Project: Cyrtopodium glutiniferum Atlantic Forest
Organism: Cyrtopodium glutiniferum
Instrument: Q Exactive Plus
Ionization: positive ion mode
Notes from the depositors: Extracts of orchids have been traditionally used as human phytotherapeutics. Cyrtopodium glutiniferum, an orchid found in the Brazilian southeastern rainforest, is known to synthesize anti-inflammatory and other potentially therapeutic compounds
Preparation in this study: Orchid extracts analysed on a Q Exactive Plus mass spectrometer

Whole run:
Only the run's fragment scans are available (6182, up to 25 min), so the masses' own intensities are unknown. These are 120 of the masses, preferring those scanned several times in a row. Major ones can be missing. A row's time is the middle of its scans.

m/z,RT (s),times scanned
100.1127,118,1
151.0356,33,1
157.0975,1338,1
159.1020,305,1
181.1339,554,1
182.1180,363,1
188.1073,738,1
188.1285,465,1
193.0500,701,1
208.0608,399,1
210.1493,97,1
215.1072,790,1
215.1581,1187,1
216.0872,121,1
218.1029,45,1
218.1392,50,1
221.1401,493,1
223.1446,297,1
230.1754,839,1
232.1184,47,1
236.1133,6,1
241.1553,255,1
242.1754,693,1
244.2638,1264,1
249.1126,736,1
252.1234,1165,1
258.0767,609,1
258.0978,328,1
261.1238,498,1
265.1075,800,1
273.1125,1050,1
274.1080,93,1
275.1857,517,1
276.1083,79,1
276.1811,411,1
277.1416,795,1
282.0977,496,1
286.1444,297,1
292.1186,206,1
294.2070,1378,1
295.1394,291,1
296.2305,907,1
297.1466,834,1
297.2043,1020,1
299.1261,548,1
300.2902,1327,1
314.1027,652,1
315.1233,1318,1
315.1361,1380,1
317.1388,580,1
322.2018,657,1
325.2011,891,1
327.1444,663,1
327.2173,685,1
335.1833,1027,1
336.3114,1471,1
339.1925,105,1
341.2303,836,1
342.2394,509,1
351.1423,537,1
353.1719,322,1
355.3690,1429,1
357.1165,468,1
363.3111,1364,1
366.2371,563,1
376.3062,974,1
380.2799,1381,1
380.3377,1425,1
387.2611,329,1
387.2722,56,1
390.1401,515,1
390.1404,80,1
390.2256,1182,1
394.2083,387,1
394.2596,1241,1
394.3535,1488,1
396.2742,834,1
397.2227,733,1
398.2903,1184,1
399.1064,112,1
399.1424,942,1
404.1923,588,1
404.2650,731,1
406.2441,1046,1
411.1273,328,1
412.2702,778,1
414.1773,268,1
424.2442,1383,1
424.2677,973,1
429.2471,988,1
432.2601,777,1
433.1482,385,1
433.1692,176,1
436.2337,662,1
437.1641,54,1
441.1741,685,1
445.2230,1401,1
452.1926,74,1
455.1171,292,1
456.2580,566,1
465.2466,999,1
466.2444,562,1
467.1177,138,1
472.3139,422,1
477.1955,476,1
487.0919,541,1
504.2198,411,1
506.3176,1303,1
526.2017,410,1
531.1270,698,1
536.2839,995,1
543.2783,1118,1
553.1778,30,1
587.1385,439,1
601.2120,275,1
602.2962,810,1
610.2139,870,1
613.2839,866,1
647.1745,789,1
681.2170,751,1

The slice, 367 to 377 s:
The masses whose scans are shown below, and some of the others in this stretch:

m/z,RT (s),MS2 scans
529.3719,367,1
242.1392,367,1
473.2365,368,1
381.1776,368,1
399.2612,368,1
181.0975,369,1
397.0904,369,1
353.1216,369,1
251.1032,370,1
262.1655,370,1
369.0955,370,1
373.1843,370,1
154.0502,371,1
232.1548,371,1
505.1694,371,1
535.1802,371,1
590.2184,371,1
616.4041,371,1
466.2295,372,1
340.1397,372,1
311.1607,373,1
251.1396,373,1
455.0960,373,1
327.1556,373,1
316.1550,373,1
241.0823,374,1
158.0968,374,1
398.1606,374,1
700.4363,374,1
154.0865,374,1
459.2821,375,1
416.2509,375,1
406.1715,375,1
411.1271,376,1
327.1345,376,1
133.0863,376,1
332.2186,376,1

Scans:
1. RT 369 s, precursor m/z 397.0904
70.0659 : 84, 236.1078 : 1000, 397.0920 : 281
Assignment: Candidate ion formulas, none certain: C17H21N2O5S2+ 0.11. Fragments with one fitting formula: 70.0659 C4H8N+.

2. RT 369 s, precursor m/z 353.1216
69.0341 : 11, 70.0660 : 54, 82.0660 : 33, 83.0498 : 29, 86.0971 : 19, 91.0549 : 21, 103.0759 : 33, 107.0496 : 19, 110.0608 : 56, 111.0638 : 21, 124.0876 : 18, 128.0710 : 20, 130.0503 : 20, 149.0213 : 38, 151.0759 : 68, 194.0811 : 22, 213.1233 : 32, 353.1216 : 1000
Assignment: Fragments with one fitting formula: 130.0503 C5H8NO3+, 128.0710 C6H10NO2+, 124.0876 C6H10N3+, 110.0608 C6H8NO+, 107.0496 C7H7O+, 103.0759 C5H11O2+, 91.0549 C7H7+, 86.0971 C5H12N+, 83.0498 C5H7O+, 82.0660 C5H8N+, 70.0660 C4H8N+, 69.0341 C4H5O+. Commonly read as 91.0549 (benzyl or tropylium), 86.0971 (leucine or isoleucine immonium), 70.0660 (proline immonium), though other structures fit.

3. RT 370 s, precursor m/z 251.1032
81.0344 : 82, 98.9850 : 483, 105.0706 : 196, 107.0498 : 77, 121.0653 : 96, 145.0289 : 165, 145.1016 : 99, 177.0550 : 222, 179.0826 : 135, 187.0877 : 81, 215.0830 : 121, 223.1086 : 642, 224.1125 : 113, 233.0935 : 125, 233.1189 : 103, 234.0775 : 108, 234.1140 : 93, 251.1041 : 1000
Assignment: The ion is C12H15N2O4+.
Fragment ions:
  81.0344: C5H5O+
  105.0706: C8H9+
  107.0498: C7H7O+
  121.0653: C8H9O+
  145.0289: C9H5O2+
  145.1016: C11H13+
  177.0550: C10H9O3+
  179.0826: C9H11N2O2+
  187.0877: C11H11N2O+
  215.0830: C12H11N2O2+
  223.1086: C11H15N2O3+
  233.0935: C12H13N2O3+
  234.0775: C12H12NO4+
  251.1041: C12H15N2O4+ precursor

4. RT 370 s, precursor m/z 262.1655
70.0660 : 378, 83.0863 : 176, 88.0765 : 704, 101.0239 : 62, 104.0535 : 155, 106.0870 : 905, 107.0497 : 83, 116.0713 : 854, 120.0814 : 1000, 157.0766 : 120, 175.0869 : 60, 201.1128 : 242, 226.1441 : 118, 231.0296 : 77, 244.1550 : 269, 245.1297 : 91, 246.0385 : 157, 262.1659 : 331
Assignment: Likely formula C12H23NO5 ([M+H]+, ion C12H24NO5+).
Fragment ions:
  70.0660: C4H8N+
  83.0863: C6H11+
  88.0765: C4H10NO+
  101.0239: C4H5O3+
  106.0870: C4H12NO2+
  107.0497: C7H7O+
  116.0713: C5H10NO2+
  120.0814: C8H10N+
  201.1128: C10H17O4+
  226.1441: C12H20NO3+
  244.1550: C12H22NO4+
  262.1659: C12H24NO5+ precursor

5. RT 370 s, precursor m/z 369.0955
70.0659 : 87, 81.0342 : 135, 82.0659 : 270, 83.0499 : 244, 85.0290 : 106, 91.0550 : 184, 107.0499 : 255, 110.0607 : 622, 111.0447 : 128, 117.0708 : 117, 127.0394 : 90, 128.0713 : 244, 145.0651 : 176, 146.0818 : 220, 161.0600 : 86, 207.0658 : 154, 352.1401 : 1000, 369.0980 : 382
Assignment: Reads as metal adduct ion.

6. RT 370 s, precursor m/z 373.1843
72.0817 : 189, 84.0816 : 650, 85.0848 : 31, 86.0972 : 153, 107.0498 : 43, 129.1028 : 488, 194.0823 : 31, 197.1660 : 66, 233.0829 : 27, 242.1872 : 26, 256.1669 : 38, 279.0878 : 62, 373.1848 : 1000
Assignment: Fragments with one fitting formula: 129.1028 C6H13N2O+, 107.0498 C7H7O+, 86.0972 C5H12N+, 84.0816 C5H10N+, 72.0817 C4H10N+. Commonly read as 86.0972 (leucine or isoleucine immonium), 84.0816 (lysine or pipecolate immonium), though other structures fit.

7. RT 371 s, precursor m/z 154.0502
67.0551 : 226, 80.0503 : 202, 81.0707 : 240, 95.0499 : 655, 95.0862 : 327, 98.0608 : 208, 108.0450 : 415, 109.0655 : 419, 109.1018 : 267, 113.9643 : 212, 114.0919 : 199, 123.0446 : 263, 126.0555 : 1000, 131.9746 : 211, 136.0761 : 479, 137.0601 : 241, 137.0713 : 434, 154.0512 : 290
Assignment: Likely formula C7H7NO3 ([M+H]+, ion C7H8NO3+). Much of the strong signal is not assigned to this ion.

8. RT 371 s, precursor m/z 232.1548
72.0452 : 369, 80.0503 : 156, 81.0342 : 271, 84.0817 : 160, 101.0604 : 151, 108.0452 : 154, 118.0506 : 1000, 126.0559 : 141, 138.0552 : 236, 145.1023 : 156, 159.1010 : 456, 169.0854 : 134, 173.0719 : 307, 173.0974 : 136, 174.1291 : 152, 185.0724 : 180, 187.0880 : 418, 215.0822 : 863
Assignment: The ion is C11H22NO4+.

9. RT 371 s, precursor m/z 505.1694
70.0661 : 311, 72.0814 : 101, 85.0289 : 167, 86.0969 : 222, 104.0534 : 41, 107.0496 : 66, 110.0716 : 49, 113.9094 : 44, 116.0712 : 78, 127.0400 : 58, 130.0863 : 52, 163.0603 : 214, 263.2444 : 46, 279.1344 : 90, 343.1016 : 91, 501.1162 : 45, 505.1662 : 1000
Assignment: Fragments with one fitting formula: 127.0400 C6H7O3+, 116.0712 C5H10NO2+, 110.0716 C5H8N3+, 107.0496 C7H7O+, 86.0969 C5H12N+, 85.0289 C4H5O2+, 72.0814 C4H10N+. Commonly read as 110.0716 (histidine immonium), 86.0969 (leucine or isoleucine immonium), though other structures fit.

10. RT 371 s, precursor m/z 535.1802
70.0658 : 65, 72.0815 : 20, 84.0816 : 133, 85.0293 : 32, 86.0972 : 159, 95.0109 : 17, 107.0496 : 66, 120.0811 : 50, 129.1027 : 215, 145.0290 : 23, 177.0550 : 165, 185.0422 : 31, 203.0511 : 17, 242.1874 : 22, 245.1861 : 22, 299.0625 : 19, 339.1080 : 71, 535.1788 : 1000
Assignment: Fragments with one fitting formula: 129.1027 C6H13N2O+, 120.0811 C8H10N+, 107.0496 C7H7O+, 86.0972 C5H12N+, 85.0293 C4H5O2+, 84.0816 C5H10N+, 72.0815 C4H10N+, 70.0658 C4H8N+. Commonly read as 120.0811 (phenylalanine immonium), 86.0972 (leucine or isoleucine immonium), 84.0816 (lysine or pipecolate immonium), though other structures fit.

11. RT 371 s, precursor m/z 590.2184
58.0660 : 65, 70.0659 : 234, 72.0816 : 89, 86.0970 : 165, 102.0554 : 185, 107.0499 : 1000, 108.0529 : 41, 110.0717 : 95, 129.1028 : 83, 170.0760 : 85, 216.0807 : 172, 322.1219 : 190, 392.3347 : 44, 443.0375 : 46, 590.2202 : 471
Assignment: Fragments with one fitting formula: 129.1028 C6H13N2O+, 110.0717 C5H8N3+, 107.0499 C7H7O+, 102.0554 C4H8NO2+, 86.0970 C5H12N+, 72.0816 C4H10N+, 70.0659 C4H8N+, 58.0660 C3H8N+. Commonly read as 86.0970 (leucine or isoleucine immonium), 70.0659 (proline immonium), though other structures fit.

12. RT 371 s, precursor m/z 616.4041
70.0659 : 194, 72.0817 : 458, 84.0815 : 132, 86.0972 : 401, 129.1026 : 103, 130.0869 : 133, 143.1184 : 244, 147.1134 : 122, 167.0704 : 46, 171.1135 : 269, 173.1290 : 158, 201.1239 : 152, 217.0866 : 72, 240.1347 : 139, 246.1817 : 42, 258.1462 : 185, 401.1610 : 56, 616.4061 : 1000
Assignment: Likely formula C28H53N7O8 ([M+H]+, ion C28H54N7O8+).
Fragment ions:
  70.0659: C4H8N+
  72.0817: C4H10N+
  84.0815: C5H10N+
  86.0972: C5H12N+
  129.1026: C6H13N2O+
  130.0869: C6H12NO2+
  143.1184: C7H15N2O+
  147.1134: C6H15N2O2+
  167.0704: C9H11O3+
  171.1135: C8H15N2O2+
  173.1290: C8H17N2O2+
  201.1239: C9H17N2O3+
  217.0866: C13H13O3+
  240.1347: C11H18N3O3+
  246.1817: C11H24N3O3+
  258.1462: C11H20N3O4+
  616.4061: C28H54N7O8+ precursor

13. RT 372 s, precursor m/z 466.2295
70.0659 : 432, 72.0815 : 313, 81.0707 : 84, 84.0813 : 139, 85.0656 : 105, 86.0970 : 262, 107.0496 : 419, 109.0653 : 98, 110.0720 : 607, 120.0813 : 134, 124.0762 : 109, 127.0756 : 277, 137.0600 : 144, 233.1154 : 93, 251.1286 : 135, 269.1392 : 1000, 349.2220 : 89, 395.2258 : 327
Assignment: The ion is C20H36NO11+.
Fragment ions:
  81.0707: C6H9+
  85.0656: C5H9O+
  107.0496: C7H7O+
  109.0653: C7H9O+
  127.0756: C7H11O2+
  137.0600: C8H9O2+
  251.1286: C14H19O4+
  269.1392: C14H21O5+

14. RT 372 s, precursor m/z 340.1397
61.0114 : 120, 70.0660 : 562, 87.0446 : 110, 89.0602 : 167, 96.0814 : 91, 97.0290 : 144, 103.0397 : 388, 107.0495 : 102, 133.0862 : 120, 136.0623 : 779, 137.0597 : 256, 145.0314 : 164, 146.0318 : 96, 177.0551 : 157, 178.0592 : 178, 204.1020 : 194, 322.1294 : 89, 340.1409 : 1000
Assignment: Best ion formula, uncertain: C16H22NO7+. The call may need more than this one scan.
Fragment ions:
  70.0660: C4H8N+
  87.0446: C4H7O2+
  89.0602: C4H9O2+
  96.0814: C6H10N+
  97.0290: C5H5O2+
  103.0397: C4H7O3+
  107.0495: C7H7O+
  133.0862: C6H13O3+
  137.0597: C8H9O2+
  177.0551: C10H9O3+
  322.1294: C16H20NO6+
  340.1409: C16H22NO7+ precursor

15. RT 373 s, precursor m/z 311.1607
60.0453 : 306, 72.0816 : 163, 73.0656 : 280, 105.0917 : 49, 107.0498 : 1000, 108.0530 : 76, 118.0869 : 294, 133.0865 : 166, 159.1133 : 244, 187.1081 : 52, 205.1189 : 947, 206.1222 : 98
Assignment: Likely formula C15H22N2O5 ([M+H]+, ion C15H23N2O5+). Class: Carboxylic acids and derivatives.
Fragment ions:
  60.0453: C2H6NO+
  72.0816: C4H10N+
  73.0656: C4H9O+
  105.0917: C5H13O2+
  107.0498: C7H7O+
  118.0869: C5H12NO2+
  133.0865: C6H13O3+
  159.1133: C7H15N2O2+
  187.1081: C8H15N2O3+
  205.1189: C8H17N2O4+

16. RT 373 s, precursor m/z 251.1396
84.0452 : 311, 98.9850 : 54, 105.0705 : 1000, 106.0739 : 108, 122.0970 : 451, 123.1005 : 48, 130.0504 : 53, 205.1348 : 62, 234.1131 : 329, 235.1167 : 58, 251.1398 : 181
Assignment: Likely formula C13H18N2O3 ([M+H]+, ion C13H19N2O3+). Class: Carboxylic acids and derivatives.
Structure candidates for C13H18N2O3 [M+H]+, most likely first:
  2-amino-5-oxo-5-(2-phenylethylamino)pentanoic acid, NC(CCC(=O)NCCc1ccccc1)C(=O)O (in silico) 0.23
  something else 0.77
Fragment ions:
  84.0452: C4H6NO+
  105.0705: C8H9+
  122.0970: C8H12N+
  130.0504: C5H8NO3+
  205.1348: C12H17N2O+
  234.1131: C13H16NO3+
  251.1398: C13H19N2O3+ precursor

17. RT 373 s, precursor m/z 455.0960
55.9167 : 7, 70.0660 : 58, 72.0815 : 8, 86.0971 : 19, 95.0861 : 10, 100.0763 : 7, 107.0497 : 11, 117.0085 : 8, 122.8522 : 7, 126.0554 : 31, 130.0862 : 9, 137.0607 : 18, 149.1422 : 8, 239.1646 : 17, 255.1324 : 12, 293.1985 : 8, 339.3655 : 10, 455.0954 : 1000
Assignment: Fragments with one fitting formula: 137.0607 C8H9O2+, 126.0554 C6H8NO2+, 107.0497 C7H7O+, 100.0763 C5H10NO+, 95.0861 C7H11+, 86.0971 C5H12N+, 72.0815 C4H10N+, 70.0660 C4H8N+. Commonly read as 86.0971 (leucine or isoleucine immonium), 70.0660 (proline immonium), though other structures fit.

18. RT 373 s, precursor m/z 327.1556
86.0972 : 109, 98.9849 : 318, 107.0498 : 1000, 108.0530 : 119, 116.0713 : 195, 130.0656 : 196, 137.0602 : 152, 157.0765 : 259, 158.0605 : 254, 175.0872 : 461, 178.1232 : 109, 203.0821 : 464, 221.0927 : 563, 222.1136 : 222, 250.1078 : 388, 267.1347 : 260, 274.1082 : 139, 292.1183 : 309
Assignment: Candidate ion formulas, none certain: C15H23N2O6+ 0.29. Losses from the precursor: H2O + NH3 to 292.1183, C2H4O2 to 267.1347. Fragments with one fitting formula: 130.0656 C9H8N+, 116.0713 C5H10NO2+, 107.0498 C7H7O+, 86.0972 C5H12N+. Commonly read as 130.0656 (indole methylene), though other structures fit.

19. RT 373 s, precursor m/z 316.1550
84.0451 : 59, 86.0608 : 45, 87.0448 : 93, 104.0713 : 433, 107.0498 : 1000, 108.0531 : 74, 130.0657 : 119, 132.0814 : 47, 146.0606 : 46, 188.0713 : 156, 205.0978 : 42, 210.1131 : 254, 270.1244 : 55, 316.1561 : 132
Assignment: The ion is C18H22NO4+.
Fragment ions:
  84.0451: C4H6NO+
  86.0608: C4H8NO+
  87.0448: C4H7O2+
  104.0713: C4H10NO2+
  107.0498: C7H7O+
  130.0657: C9H8N+
  132.0814: C9H10N+
  146.0606: C9H8NO+
  188.0713: C11H10NO2+
  210.1131: C11H16NO3+
  316.1561: C18H22NO4+ precursor

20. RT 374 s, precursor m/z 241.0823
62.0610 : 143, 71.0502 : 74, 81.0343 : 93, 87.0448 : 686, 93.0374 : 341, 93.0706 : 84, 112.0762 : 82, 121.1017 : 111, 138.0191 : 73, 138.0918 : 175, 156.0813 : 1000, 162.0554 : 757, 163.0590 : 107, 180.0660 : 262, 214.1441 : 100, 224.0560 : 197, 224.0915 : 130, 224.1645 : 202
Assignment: Losses from the precursor: NH3 to 224.0560. Fragments with one fitting formula: 138.0918 C8H12NO+, 121.1017 C9H13+, 112.0762 C6H10NO+, 93.0706 C7H9+, 87.0448 C4H7O2+, 81.0343 C5H5O+.

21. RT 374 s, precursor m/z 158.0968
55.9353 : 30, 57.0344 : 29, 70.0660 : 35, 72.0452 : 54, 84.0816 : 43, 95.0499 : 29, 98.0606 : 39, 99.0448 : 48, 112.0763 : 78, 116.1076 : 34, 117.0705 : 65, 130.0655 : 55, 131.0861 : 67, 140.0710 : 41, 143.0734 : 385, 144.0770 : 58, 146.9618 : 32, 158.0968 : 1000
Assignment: Likely formula C11H11N ([M+H]+, ion C11H12N+).
Fragment ions:
  70.0660: C4H8N+
  117.0705: C9H9+
  130.0655: C9H8N+
  131.0861: C10H11+
  143.0734: C10H9N+•
  158.0968: C11H12N+ precursor

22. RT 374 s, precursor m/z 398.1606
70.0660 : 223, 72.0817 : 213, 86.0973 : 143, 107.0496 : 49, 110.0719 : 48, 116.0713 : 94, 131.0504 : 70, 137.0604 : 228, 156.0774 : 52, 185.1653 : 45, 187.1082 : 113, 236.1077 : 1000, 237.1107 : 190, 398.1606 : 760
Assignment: Best ion formula, uncertain: C22H24NO6+.
Structure candidates for C22H23NO6 [M+H]+, most likely first:
  OCC1OC(Oc2ccccc2Cc2cnc3ccccc3c2)C(O)C(O)C1O 0.09
  Cc1cc(-c2cccc3cnccc23)ccc1OC1OC(CO)C(O)C(O)C1O 0.05
  something else 0.86
Fragment ions:
  70.0660: C4H8N+
  72.0817: C4H10N+
  86.0973: C5H12N+
  107.0496: C7H7O+
  116.0713: C5H10NO2+
  131.0504: C9H7O+
  137.0604: C8H9O2+
  236.1077: C16H14NO+
  398.1606: C22H24NO6+ precursor

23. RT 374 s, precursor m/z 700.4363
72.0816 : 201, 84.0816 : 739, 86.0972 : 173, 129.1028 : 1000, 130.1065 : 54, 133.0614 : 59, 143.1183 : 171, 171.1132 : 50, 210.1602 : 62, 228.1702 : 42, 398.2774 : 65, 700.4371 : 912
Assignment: Likely formula C31H57N9O9 ([M+H]+, ion C31H58N9O9+). Class: Carboxylic acids and derivatives.
Fragment ions:
  72.0816: C4H10N+
  84.0816: C5H10N+
  86.0972: C5H12N+
  129.1028: C6H13N2O+
  133.0614: C4H9N2O3+
  143.1183: C7H15N2O+
  171.1132: C8H15N2O2+
  700.4371: C31H58N9O9+ precursor

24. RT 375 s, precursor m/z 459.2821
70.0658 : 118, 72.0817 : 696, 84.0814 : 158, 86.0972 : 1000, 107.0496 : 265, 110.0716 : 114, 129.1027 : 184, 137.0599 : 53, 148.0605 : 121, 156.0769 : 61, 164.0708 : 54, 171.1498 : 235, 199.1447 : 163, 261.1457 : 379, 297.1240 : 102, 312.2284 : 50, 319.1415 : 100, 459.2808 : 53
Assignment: [M+H]+ of C21H38N4O7; a weak lead is CCC(C)C(NC(=O)C(NC(=O)C(N)C(C)C)C(C)C)C(=O)NC(CCC(=O)O)C(=O)O or something close to it.
Structure candidates for C21H38N4O7 [M+H]+, most likely first:
  CCC(C)C(NC(=O)C(NC(=O)C(N)C(C)C)C(C)C)C(=O)NC(CCC(=O)O)C(=O)O 0.12
  something else 0.88
Fragment ions:
  70.0658: C4H8N+
  72.0817: C4H10N+
  84.0814: C5H10N+
  86.0972: C5H12N+
  107.0496: C7H7O+
  110.0716: C5H8N3+
  129.1027: C6H13N2O+
  137.0599: C8H9O2+
  148.0605: C5H10NO4+
  156.0769: C6H10N3O2+
  164.0708: C9H10NO2+
  171.1498: C9H19N2O+
  199.1447: C10H19N2O2+
  261.1457: C11H21N2O5+
  459.2808: C21H39N4O7+ precursor

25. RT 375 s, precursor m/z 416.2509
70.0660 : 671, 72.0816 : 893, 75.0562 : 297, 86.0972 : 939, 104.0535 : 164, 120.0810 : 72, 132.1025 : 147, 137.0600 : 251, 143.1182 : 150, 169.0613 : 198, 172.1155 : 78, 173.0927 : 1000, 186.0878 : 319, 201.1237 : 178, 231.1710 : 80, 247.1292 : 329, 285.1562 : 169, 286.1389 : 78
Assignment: Candidate ion formulas, none certain: C18H34N5O6+ 0.27. Fragments with one fitting formula: 173.0927 C7H13N2O3+, 169.0613 C7H9N2O3+, 143.1182 C7H15N2O+, 132.1025 C6H14NO2+, 120.0810 C8H10N+, 86.0972 C5H12N+, 75.0562 C2H7N2O+, 72.0816 C4H10N+, 70.0660 C4H8N+. Commonly read as 86.0972 (leucine or isoleucine immonium), 70.0660 (proline immonium), though other structures fit.

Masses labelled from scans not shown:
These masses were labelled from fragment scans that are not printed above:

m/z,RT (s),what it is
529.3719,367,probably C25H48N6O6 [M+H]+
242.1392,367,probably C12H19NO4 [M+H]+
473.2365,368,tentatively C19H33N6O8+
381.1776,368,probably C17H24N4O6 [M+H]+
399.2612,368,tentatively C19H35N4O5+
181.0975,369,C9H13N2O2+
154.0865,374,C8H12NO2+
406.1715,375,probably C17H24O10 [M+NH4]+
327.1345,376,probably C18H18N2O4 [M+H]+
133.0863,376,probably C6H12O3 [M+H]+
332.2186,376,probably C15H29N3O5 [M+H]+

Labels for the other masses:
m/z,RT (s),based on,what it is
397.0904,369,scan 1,unassigned
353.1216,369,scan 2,unassigned
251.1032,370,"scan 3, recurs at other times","C12H15N2O4+ (perhaps background, or a peak's tail)"
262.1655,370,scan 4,probably C12H23NO5 [M+H]+
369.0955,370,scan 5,probably a metal adduct ion
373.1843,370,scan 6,unassigned
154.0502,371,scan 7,probably C7H7NO3 [M+H]+ (the spectrum may be mixed)
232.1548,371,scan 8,probably C11H22NO4+
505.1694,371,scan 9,unassigned
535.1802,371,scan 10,unassigned
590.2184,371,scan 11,unassigned
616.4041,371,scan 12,probably C28H53N7O8 [M+H]+
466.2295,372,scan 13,C20H36NO11+
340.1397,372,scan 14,tentatively C16H22NO7+
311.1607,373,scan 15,probably C15H22N2O5 [M+H]+
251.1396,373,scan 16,probably C13H18N2O3 [M+H]+
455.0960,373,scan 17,unassigned
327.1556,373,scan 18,unassigned
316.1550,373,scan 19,C18H22NO4+
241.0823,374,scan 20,unassigned
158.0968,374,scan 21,probably C11H11N [M+H]+
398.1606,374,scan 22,tentatively C22H24NO6+
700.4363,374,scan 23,probably C31H57N9O9 [M+H]+
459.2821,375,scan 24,"tentatively CCC(C)C(NC(=O)C(NC(=O)C(N)C(C)C)C(C)C)C(=O)NC(CCC(=O)O)C(=O)O or an isomer, C21H38N4O7 [M+H]+"
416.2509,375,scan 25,unassigned
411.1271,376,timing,probably [M+Na]+ of the molecule that gives 406.1715 (C17H24O10)

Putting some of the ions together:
- At 375 s, 2 masses probably come from one molecule, C17H24O10: 406.1715 [M+NH4]+ and 411.1271 [M+Na]+.